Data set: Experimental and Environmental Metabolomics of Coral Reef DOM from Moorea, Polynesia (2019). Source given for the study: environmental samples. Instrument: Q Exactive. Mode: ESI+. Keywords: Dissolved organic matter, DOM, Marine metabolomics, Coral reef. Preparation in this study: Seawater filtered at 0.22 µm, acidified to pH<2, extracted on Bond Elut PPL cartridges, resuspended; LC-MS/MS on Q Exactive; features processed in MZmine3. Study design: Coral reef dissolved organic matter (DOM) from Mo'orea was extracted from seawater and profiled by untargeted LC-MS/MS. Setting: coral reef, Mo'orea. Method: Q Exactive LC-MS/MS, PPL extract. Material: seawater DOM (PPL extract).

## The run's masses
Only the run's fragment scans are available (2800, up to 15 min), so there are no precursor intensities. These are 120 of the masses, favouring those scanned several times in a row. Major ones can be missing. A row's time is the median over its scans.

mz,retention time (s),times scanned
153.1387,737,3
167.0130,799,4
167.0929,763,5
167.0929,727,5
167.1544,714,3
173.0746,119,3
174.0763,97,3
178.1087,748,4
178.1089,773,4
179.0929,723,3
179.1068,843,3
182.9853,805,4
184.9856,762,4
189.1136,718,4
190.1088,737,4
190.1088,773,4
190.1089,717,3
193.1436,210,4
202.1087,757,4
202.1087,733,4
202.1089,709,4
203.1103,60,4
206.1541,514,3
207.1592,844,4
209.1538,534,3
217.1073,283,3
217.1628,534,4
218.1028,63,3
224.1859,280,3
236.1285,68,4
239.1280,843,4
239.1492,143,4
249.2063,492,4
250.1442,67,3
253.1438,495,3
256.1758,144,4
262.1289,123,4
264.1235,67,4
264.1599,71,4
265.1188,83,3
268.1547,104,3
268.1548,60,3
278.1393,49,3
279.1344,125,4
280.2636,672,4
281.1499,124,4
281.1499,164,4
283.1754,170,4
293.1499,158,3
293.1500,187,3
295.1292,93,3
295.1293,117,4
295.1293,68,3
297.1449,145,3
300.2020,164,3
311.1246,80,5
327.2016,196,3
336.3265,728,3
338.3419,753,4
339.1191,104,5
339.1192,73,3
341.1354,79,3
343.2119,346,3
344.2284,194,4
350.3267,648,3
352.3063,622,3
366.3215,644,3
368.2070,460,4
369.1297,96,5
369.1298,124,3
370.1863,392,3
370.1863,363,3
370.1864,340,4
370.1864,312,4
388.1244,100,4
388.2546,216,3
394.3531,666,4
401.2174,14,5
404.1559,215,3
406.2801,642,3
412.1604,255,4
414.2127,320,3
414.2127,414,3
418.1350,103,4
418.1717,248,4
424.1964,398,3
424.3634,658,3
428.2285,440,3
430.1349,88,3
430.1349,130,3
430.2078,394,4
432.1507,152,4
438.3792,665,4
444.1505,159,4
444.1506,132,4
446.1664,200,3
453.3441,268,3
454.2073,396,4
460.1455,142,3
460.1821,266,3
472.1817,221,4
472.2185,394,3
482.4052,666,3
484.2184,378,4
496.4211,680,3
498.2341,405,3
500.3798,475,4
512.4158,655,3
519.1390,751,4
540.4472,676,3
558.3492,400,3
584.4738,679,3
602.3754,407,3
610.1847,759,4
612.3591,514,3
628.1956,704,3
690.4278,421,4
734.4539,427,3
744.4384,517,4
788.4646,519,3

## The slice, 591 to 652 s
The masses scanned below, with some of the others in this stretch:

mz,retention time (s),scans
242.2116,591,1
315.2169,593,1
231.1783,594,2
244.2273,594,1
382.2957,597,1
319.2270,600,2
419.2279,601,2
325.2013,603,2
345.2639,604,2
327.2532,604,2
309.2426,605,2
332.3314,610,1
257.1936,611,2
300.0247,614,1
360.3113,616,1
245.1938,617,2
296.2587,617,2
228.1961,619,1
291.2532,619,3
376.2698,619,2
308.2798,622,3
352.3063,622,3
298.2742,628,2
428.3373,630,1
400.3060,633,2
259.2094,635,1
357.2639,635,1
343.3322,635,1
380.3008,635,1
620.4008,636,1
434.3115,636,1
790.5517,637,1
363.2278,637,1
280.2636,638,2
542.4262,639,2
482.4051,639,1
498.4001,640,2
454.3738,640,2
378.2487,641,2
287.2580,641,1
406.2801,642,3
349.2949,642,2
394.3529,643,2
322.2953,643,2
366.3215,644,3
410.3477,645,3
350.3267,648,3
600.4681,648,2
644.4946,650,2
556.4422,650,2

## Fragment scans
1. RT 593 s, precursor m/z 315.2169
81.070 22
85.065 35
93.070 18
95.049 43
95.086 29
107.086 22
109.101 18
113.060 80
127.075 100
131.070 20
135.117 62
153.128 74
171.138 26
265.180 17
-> C17H31O5+; most likely C17H30O5 as [M+H]+. No structure assigned.
Peak formulas, by exact mass: m/z 81.070 C6H9+ | m/z 85.065 C5H9O+ | m/z 93.070 C7H9+ | m/z 95.049 C6H7O+ | m/z 95.086 C7H11+ | m/z 107.086 C8H11+ | m/z 109.101 C8H13+ | m/z 113.060 C6H9O2+ | m/z 127.075 C7H11O2+ | m/z 131.070 C6H11O3+ | m/z 135.117 C10H15+ | m/z 153.128 C10H17O+ | m/z 171.138 C10H19O2+ | m/z 265.180 C16H25O3+

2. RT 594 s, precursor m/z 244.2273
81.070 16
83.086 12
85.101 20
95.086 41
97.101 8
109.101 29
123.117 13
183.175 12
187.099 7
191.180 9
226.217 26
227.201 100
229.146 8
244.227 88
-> [M+H]+ of C14H29NO2; probably N-lauroylethanolamine, CCCCCCCCCCCC(=O)NCCO or a near isomer. Class: Organonitrogen compounds.
Peak formulas, by exact mass: m/z 81.070 C6H9+ | m/z 83.086 C6H11+ | m/z 85.101 C6H13+ | m/z 95.086 C7H11+ | m/z 97.101 C7H13+ | m/z 109.101 C8H13+ | m/z 123.117 C9H15+ | m/z 183.175 C12H23O+ loss of C2H7NO | m/z 191.180 C14H23+ loss of 2 H2O + NH3 | m/z 226.217 C14H28NO+ loss of H2O | m/z 227.201 C14H27O2+ loss of NH3 | m/z 244.227 C14H30NO2+ (precursor)

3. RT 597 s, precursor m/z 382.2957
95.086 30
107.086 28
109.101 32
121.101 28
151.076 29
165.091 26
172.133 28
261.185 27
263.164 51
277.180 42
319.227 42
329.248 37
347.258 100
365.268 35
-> Precursor loses H2O + NH3 to 347.258. Formula candidates: C22H40NO4+, score 0.89. Under C22H40NO4+: fragments: 365.268 C22H37O4+, 347.258 C22H35O3+, 329.248 C22H33O2+, 319.227 C20H31O3+, 172.133 C9H18NO2+, 165.091 C10H13O2+, 151.076 C9H11O2+, 121.101 C9H13+, 109.101 C8H13+, 107.086 C8H11+, 95.086 C7H11+. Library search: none.

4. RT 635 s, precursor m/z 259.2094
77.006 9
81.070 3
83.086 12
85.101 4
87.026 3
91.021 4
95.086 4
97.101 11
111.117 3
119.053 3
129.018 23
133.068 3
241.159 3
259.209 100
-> C15H31OS+; most likely C15H30OS as [M+H]+. No structure assigned. This scan alone may not settle the call.
Peak formulas, by exact mass: m/z 77.006 C2H5OS+ | m/z 81.070 C6H9+ | m/z 83.086 C6H11+ | m/z 85.101 C6H13+ | m/z 87.026 C4H7S+ | m/z 91.021 C3H7OS+ | m/z 95.086 C7H11+ | m/z 97.101 C7H13+ | m/z 111.117 C8H15+ | m/z 119.053 C5H11OS+ | m/z 133.068 C6H13OS+ | m/z 259.209 C15H31OS+ (precursor)

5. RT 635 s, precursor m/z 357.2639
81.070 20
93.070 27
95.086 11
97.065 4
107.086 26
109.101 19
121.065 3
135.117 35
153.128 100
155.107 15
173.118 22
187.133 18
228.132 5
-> C20H37O5+; most likely C20H36O5 as [M+H]+. No structure assigned.
Peak formulas, by exact mass: m/z 81.070 C6H9+ | m/z 93.070 C7H9+ | m/z 95.086 C7H11+ | m/z 107.086 C8H11+ | m/z 109.101 C8H13+ | m/z 135.117 C10H15+ | m/z 153.128 C10H17O+ | m/z 155.107 C9H15O2+ | m/z 173.118 C9H17O3+ | m/z 187.133 C10H19O3+

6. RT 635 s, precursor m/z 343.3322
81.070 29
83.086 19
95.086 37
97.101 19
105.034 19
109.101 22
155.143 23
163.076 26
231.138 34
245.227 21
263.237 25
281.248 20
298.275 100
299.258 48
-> Precursor loses C2H7N to 298.275. By mass alone: 155.143 C10H19O+, 109.101 C8H13+, 97.101 C7H13+, 95.086 C7H11+, 83.086 C6H11+, 81.070 C6H9+. No formula scored well. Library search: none.

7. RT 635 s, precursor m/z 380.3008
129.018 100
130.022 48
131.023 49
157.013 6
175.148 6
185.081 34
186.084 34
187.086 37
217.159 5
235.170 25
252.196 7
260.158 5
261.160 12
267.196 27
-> Tentative composition C19H42NO6+. This scan alone may not settle the call.

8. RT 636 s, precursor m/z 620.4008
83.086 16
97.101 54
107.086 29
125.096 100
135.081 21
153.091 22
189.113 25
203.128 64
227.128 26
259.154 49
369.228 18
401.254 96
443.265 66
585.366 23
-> Formula candidates: C31H58NO11+, score 0.71. Top candidate: [M+NH4]+ of C31H54O11. Under C31H58NO11+: fragments: 585.366 C31H53O10+, 443.265 C23H39O8+, 401.254 C21H37O7+, 369.228 C20H33O6+, 259.154 C13H23O5+, 227.128 C12H19O4+, 203.128 C10H19O4+, 189.113 C9H17O4+, 153.091 C9H13O2+, 135.081 C9H11O+, 125.096 C8H13O+, 107.086 C8H11+, 97.101 C7H13+, 83.086 C6H11+. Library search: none.

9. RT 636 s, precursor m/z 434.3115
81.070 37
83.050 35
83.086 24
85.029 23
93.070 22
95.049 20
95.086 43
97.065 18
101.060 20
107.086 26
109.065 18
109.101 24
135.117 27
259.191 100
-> C22H44NO7+; most likely C22H40O7 as [M+NH4]+. No structure assigned.
Peak formulas, by exact mass: m/z 81.070 C6H9+ | m/z 83.050 C5H7O+ | m/z 83.086 C6H11+ | m/z 85.029 C4H5O2+ | m/z 93.070 C7H9+ | m/z 95.049 C6H7O+ | m/z 95.086 C7H11+ | m/z 97.065 C6H9O+ | m/z 101.060 C5H9O2+ | m/z 107.086 C8H11+ | m/z 109.065 C7H9O+ | m/z 109.101 C8H13+ | m/z 135.117 C10H15+ | m/z 259.191 C14H27O4+

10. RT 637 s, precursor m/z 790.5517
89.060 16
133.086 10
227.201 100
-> [M+NH4]+ of C38H76O15; probably CCCCCCCCCCCC(=O)OCCOCCOCCOCCOCCOCCOCCOCCOCCOCCOCCOCCOCCO or a near isomer. Class: Fatty Acyls.
Peak formulas, by exact mass: m/z 89.060 C4H9O2+ | m/z 133.086 C6H13O3+ | m/z 227.201 C14H27O2+

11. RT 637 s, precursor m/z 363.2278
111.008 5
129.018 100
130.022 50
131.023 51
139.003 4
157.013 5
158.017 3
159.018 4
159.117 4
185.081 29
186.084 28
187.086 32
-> Tentative composition C18H33O7+. What was isolated is the M+2 isotope of that ion.

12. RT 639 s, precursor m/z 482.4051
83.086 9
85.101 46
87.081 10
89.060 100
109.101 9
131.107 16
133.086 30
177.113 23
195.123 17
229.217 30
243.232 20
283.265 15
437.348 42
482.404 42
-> Tentative composition C25H56NO7+. This scan alone may not settle the call.
Peak formulas, by exact mass: m/z 83.086 C6H11+ | m/z 85.101 C6H13+ | m/z 87.081 C5H11O+ | m/z 109.101 C8H13+ | m/z 131.107 C7H15O2+ | m/z 195.123 C8H19O5+ | m/z 229.217 C14H29O2+ | m/z 243.232 C15H31O2+ | m/z 437.348 C23H49O7+ loss of C2H7N | m/z 482.404 C25H56NO7+ (precursor)
Candidates for C25H52O7 [M+NH4]+, with the chance of each: CCCCCCCCCCCCCOCCOCCOCCOCCOCCOCCO (22%) | something else (78%)

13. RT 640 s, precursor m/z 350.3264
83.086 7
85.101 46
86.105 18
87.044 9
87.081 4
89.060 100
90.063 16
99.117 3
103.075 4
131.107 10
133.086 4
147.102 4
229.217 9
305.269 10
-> C19H44NO4+; most likely C19H40O4 as [M+NH4]+. No structure assigned.
Peak formulas, by exact mass: m/z 83.086 C6H11+ | m/z 85.101 C6H13+ | m/z 87.044 C4H7O2+ | m/z 103.075 C5H11O2+ | m/z 131.107 C7H15O2+ | m/z 147.102 C7H15O3+ | m/z 305.269 C17H37O4+ loss of C2H7N

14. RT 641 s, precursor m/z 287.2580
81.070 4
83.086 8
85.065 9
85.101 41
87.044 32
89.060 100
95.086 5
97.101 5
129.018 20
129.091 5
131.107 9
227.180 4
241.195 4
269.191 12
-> C17H35O3+; most likely C17H34O3 as [M+H]+. No structure assigned.
Peak formulas, by exact mass: m/z 81.070 C6H9+ | m/z 83.086 C6H11+ | m/z 85.065 C5H9O+ | m/z 85.101 C6H13+ | m/z 87.044 C4H7O2+ | m/z 95.086 C7H11+ | m/z 97.101 C7H13+ | m/z 129.091 C7H13O2+ | m/z 131.107 C7H15O2+
Candidates for C17H34O3 [M+H]+, with the chance of each: 1-[2-(2-prop-2-enoxyethoxy)ethoxy]decane, C=CCOCCOCCOCCCCCCCCCC (44%) | something else (56%)

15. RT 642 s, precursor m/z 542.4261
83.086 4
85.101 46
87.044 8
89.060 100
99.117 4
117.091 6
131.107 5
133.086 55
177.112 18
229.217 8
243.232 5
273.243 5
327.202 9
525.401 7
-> Tentatively CCCCCCCCCCCOCCOCCOCCOCCOCCOCCOCCOCCO or a related isomer (C27H56O9, [M+NH4]+).
Peak formulas, by exact mass: m/z 83.086 C6H11+ | m/z 85.101 C6H13+ | m/z 87.044 C4H7O2+ | m/z 89.060 C4H9O2+ | m/z 99.117 C7H15+ | m/z 117.091 C6H13O2+ | m/z 131.107 C7H15O2+ | m/z 133.086 C6H13O3+ | m/z 177.112 C8H17O4+ | m/z 229.217 C14H29O2+ | m/z 243.232 C15H31O2+ | m/z 273.243 C16H33O3+ | m/z 327.202 C14H31O8+ | m/z 525.401 C27H57O9+ loss of NH3

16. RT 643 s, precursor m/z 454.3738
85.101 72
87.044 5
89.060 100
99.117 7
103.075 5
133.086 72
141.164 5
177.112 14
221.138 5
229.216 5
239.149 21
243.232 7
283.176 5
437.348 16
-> C23H52NO7+; most likely C23H48O7 as [M+NH4]+. No structure assigned.
Peak formulas, by exact mass: m/z 85.101 C6H13+ | m/z 87.044 C4H7O2+ | m/z 89.060 C4H9O2+ | m/z 99.117 C7H15+ | m/z 103.075 C5H11O2+ | m/z 133.086 C6H13O3+ | m/z 141.164 C10H21+ | m/z 177.112 C8H17O4+ | m/z 221.138 C10H21O5+ | m/z 229.216 C14H29O2+ | m/z 239.149 C10H23O6+ | m/z 243.232 C15H31O2+ | m/z 283.176 C12H27O7+ | m/z 437.348 C23H49O7+ loss of NH3
Candidates for C23H48O7 [M+NH4]+, with the chance of each: CCCCCCCCCCCOCCOCCOCCOCCOCCOCCO (10%) | CCCCCCCCCCOCC(C)OCCOCCOCCOCCOCCO (in silico) (10%) | something else (80%)

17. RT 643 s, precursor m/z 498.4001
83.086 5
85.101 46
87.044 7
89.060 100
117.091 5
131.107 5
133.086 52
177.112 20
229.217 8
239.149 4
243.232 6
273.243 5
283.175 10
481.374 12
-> Tentatively CCCCCCCCCCCOCCOCCOCCOCCOCCOCCOCCO or a related isomer (C25H52O8, [M+NH4]+). Class: Organooxygen compounds.
Peak formulas, by exact mass: m/z 83.086 C6H11+ | m/z 85.101 C6H13+ | m/z 87.044 C4H7O2+ | m/z 89.060 C4H9O2+ | m/z 117.091 C6H13O2+ | m/z 131.107 C7H15O2+ | m/z 133.086 C6H13O3+ | m/z 177.112 C8H17O4+ | m/z 229.217 C14H29O2+ | m/z 239.149 C10H23O6+ | m/z 243.232 C15H31O2+ | m/z 273.243 C16H33O3+ | m/z 283.175 C12H27O7+ | m/z 481.374 C25H53O8+ loss of NH3

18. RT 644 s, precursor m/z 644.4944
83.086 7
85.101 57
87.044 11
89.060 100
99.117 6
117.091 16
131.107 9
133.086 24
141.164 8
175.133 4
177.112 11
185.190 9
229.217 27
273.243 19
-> Tentatively CCCCCCCCCCCCOCCOCCOCCOCCOCCOCCOCCOCCOCCOCCO or a related isomer (C32H66O11, [M+NH4]+).
Peak formulas, by exact mass: m/z 83.086 C6H11+ | m/z 85.101 C6H13+ | m/z 87.044 C4H7O2+ | m/z 89.060 C4H9O2+ | m/z 99.117 C7H15+ | m/z 117.091 C6H13O2+ | m/z 131.107 C7H15O2+ | m/z 133.086 C6H13O3+ | m/z 141.164 C10H21+ | m/z 175.133 C9H19O3+ | m/z 177.112 C8H17O4+ | m/z 185.190 C12H25O+ | m/z 229.217 C14H29O2+ | m/z 273.243 C16H33O3+

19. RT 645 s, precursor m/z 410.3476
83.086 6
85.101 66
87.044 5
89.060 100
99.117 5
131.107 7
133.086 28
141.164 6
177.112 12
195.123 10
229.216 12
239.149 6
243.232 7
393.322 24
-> Tentatively 2-[2-[2-[2-(2-undecoxyethoxy)ethoxy]ethoxy]ethoxy]ethanol, CCCCCCCCCCCOCCOCCOCCOCCOCCO or a related isomer (C21H44O6, [M+NH4]+). Class: Organooxygen compounds.
Peak formulas, by exact mass: m/z 83.086 C6H11+ | m/z 85.101 C6H13+ | m/z 87.044 C4H7O2+ | m/z 99.117 C7H15+ | m/z 131.107 C7H15O2+ | m/z 141.164 C10H21+ | m/z 195.123 C8H19O5+ | m/z 239.149 C10H23O6+ | m/z 393.322 C21H45O6+ loss of NH3

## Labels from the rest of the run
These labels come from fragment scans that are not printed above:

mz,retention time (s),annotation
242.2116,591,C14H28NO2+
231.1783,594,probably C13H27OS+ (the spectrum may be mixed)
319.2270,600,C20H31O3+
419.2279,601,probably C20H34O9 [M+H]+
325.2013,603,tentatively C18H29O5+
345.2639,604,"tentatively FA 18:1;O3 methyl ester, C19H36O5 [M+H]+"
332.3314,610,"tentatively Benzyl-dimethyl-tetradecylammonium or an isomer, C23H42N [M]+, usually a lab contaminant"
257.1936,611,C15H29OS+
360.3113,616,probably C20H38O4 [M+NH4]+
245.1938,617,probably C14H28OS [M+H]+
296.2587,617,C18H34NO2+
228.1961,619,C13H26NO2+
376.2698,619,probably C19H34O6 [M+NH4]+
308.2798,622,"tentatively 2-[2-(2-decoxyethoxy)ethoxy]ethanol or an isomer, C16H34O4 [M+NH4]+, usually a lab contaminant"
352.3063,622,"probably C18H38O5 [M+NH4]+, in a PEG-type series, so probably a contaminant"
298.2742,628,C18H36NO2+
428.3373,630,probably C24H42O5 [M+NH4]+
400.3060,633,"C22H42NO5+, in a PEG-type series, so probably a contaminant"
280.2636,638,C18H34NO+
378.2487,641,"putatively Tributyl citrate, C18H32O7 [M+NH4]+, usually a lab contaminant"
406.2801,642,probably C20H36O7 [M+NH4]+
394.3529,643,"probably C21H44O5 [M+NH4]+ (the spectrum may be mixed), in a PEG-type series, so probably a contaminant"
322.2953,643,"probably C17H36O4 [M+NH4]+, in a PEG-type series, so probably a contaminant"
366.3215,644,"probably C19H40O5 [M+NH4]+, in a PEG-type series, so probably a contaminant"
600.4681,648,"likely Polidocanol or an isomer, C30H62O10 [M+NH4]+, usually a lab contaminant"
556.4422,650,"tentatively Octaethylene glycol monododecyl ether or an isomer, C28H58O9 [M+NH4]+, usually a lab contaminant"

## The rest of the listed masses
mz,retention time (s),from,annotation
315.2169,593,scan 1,probably C17H30O5 [M+H]+
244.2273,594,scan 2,"likely N-lauroylethanolamine or an isomer, C14H29NO2 [M+H]+"
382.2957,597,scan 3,not assigned
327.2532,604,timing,probably [M+H-H2O]+ of the molecule that gives 345.2639 (tentatively FA 18:1;O3 methyl ester)
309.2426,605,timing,probably [M+H-2H2O]+ of the molecule that gives 345.2639 (tentatively FA 18:1;O3 methyl ester)
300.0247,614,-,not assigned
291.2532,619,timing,"probably [M+H]+ of the molecule that gives 308.2798 (tentatively 2-[2-(2-decoxyethoxy)ethoxy]ethanol or an isomer), usually a lab contaminant"
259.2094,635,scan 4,probably C15H30OS [M+H]+
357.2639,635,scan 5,probably C20H36O5 [M+H]+
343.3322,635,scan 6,not assigned
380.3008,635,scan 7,tentatively C19H42NO6+
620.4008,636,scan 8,not assigned
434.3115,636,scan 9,probably C22H40O7 [M+NH4]+
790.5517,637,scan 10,"likely CCCCCCCCCCCC(=O)OCCOCCOCCOCCOCCOCCOCCOCCOCCOCCOCCOCCOCCO or an isomer, C38H76O15 [M+NH4]+, usually a lab contaminant"
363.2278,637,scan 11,perhaps an isotope peak of C18H33O7+
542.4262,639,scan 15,"tentatively CCCCCCCCCCCOCCOCCOCCOCCOCCOCCOCCOCCO or an isomer, C27H56O9 [M+NH4]+, usually a lab contaminant"
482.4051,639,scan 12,"tentatively C25H56NO7+, in a PEG-type series, so probably a contaminant"
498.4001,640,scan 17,"tentatively CCCCCCCCCCCOCCOCCOCCOCCOCCOCCOCCO or an isomer, C25H52O8 [M+NH4]+, usually a lab contaminant"
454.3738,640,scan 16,"probably C23H48O7 [M+NH4]+, in a PEG-type series, so probably a contaminant"
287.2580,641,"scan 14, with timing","probably [M+H-H2O]+ of the molecule that gives 322.2953 (C17H36O4), in a PEG-type series, so probably a contaminant"
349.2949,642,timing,"probably [M+H]+ of the molecule that gives 366.3215 (C19H40O5), in a PEG-type series, so probably a contaminant"
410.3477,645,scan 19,"tentatively 2-[2-[2-[2-(2-undecoxyethoxy)ethoxy]ethoxy]ethoxy]ethanol or an isomer, C21H44O6 [M+NH4]+, usually a lab contaminant"
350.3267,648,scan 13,"probably C19H40O4 [M+NH4]+, in a PEG-type series, so probably a contaminant"
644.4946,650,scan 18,"tentatively CCCCCCCCCCCCOCCOCCOCCOCCOCCOCCOCCOCCOCCOCCO or an isomer, C32H66O11 [M+NH4]+, usually a lab contaminant"

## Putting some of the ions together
- At 604 s, 3 masses probably come from one molecule, tentatively FA 18:1;O3 methyl ester (C19H36O5): 345.2639 [M+H]+, 327.2532 [M+H-H2O]+ and 309.2426 [M+H-2H2O]+.
- At 622 s, 2 masses probably come from one molecule, tentatively 2-[2-(2-decoxyethoxy)ethoxy]ethanol or an isomer (C16H34O4), usually a lab contaminant: 308.2798 [M+NH4]+ and 291.2532 [M+H]+.
- At 643 s, 2 masses probably come from one molecule, C17H36O4, in a PEG-type series, so probably a contaminant: 322.2953 [M+NH4]+ and 287.2580 [M+H-H2O]+.
- At 644 s, 2 masses probably come from one molecule, C19H40O5, in a PEG-type series, so probably a contaminant: 366.3215 [M+NH4]+ and 349.2949 [M+H]+.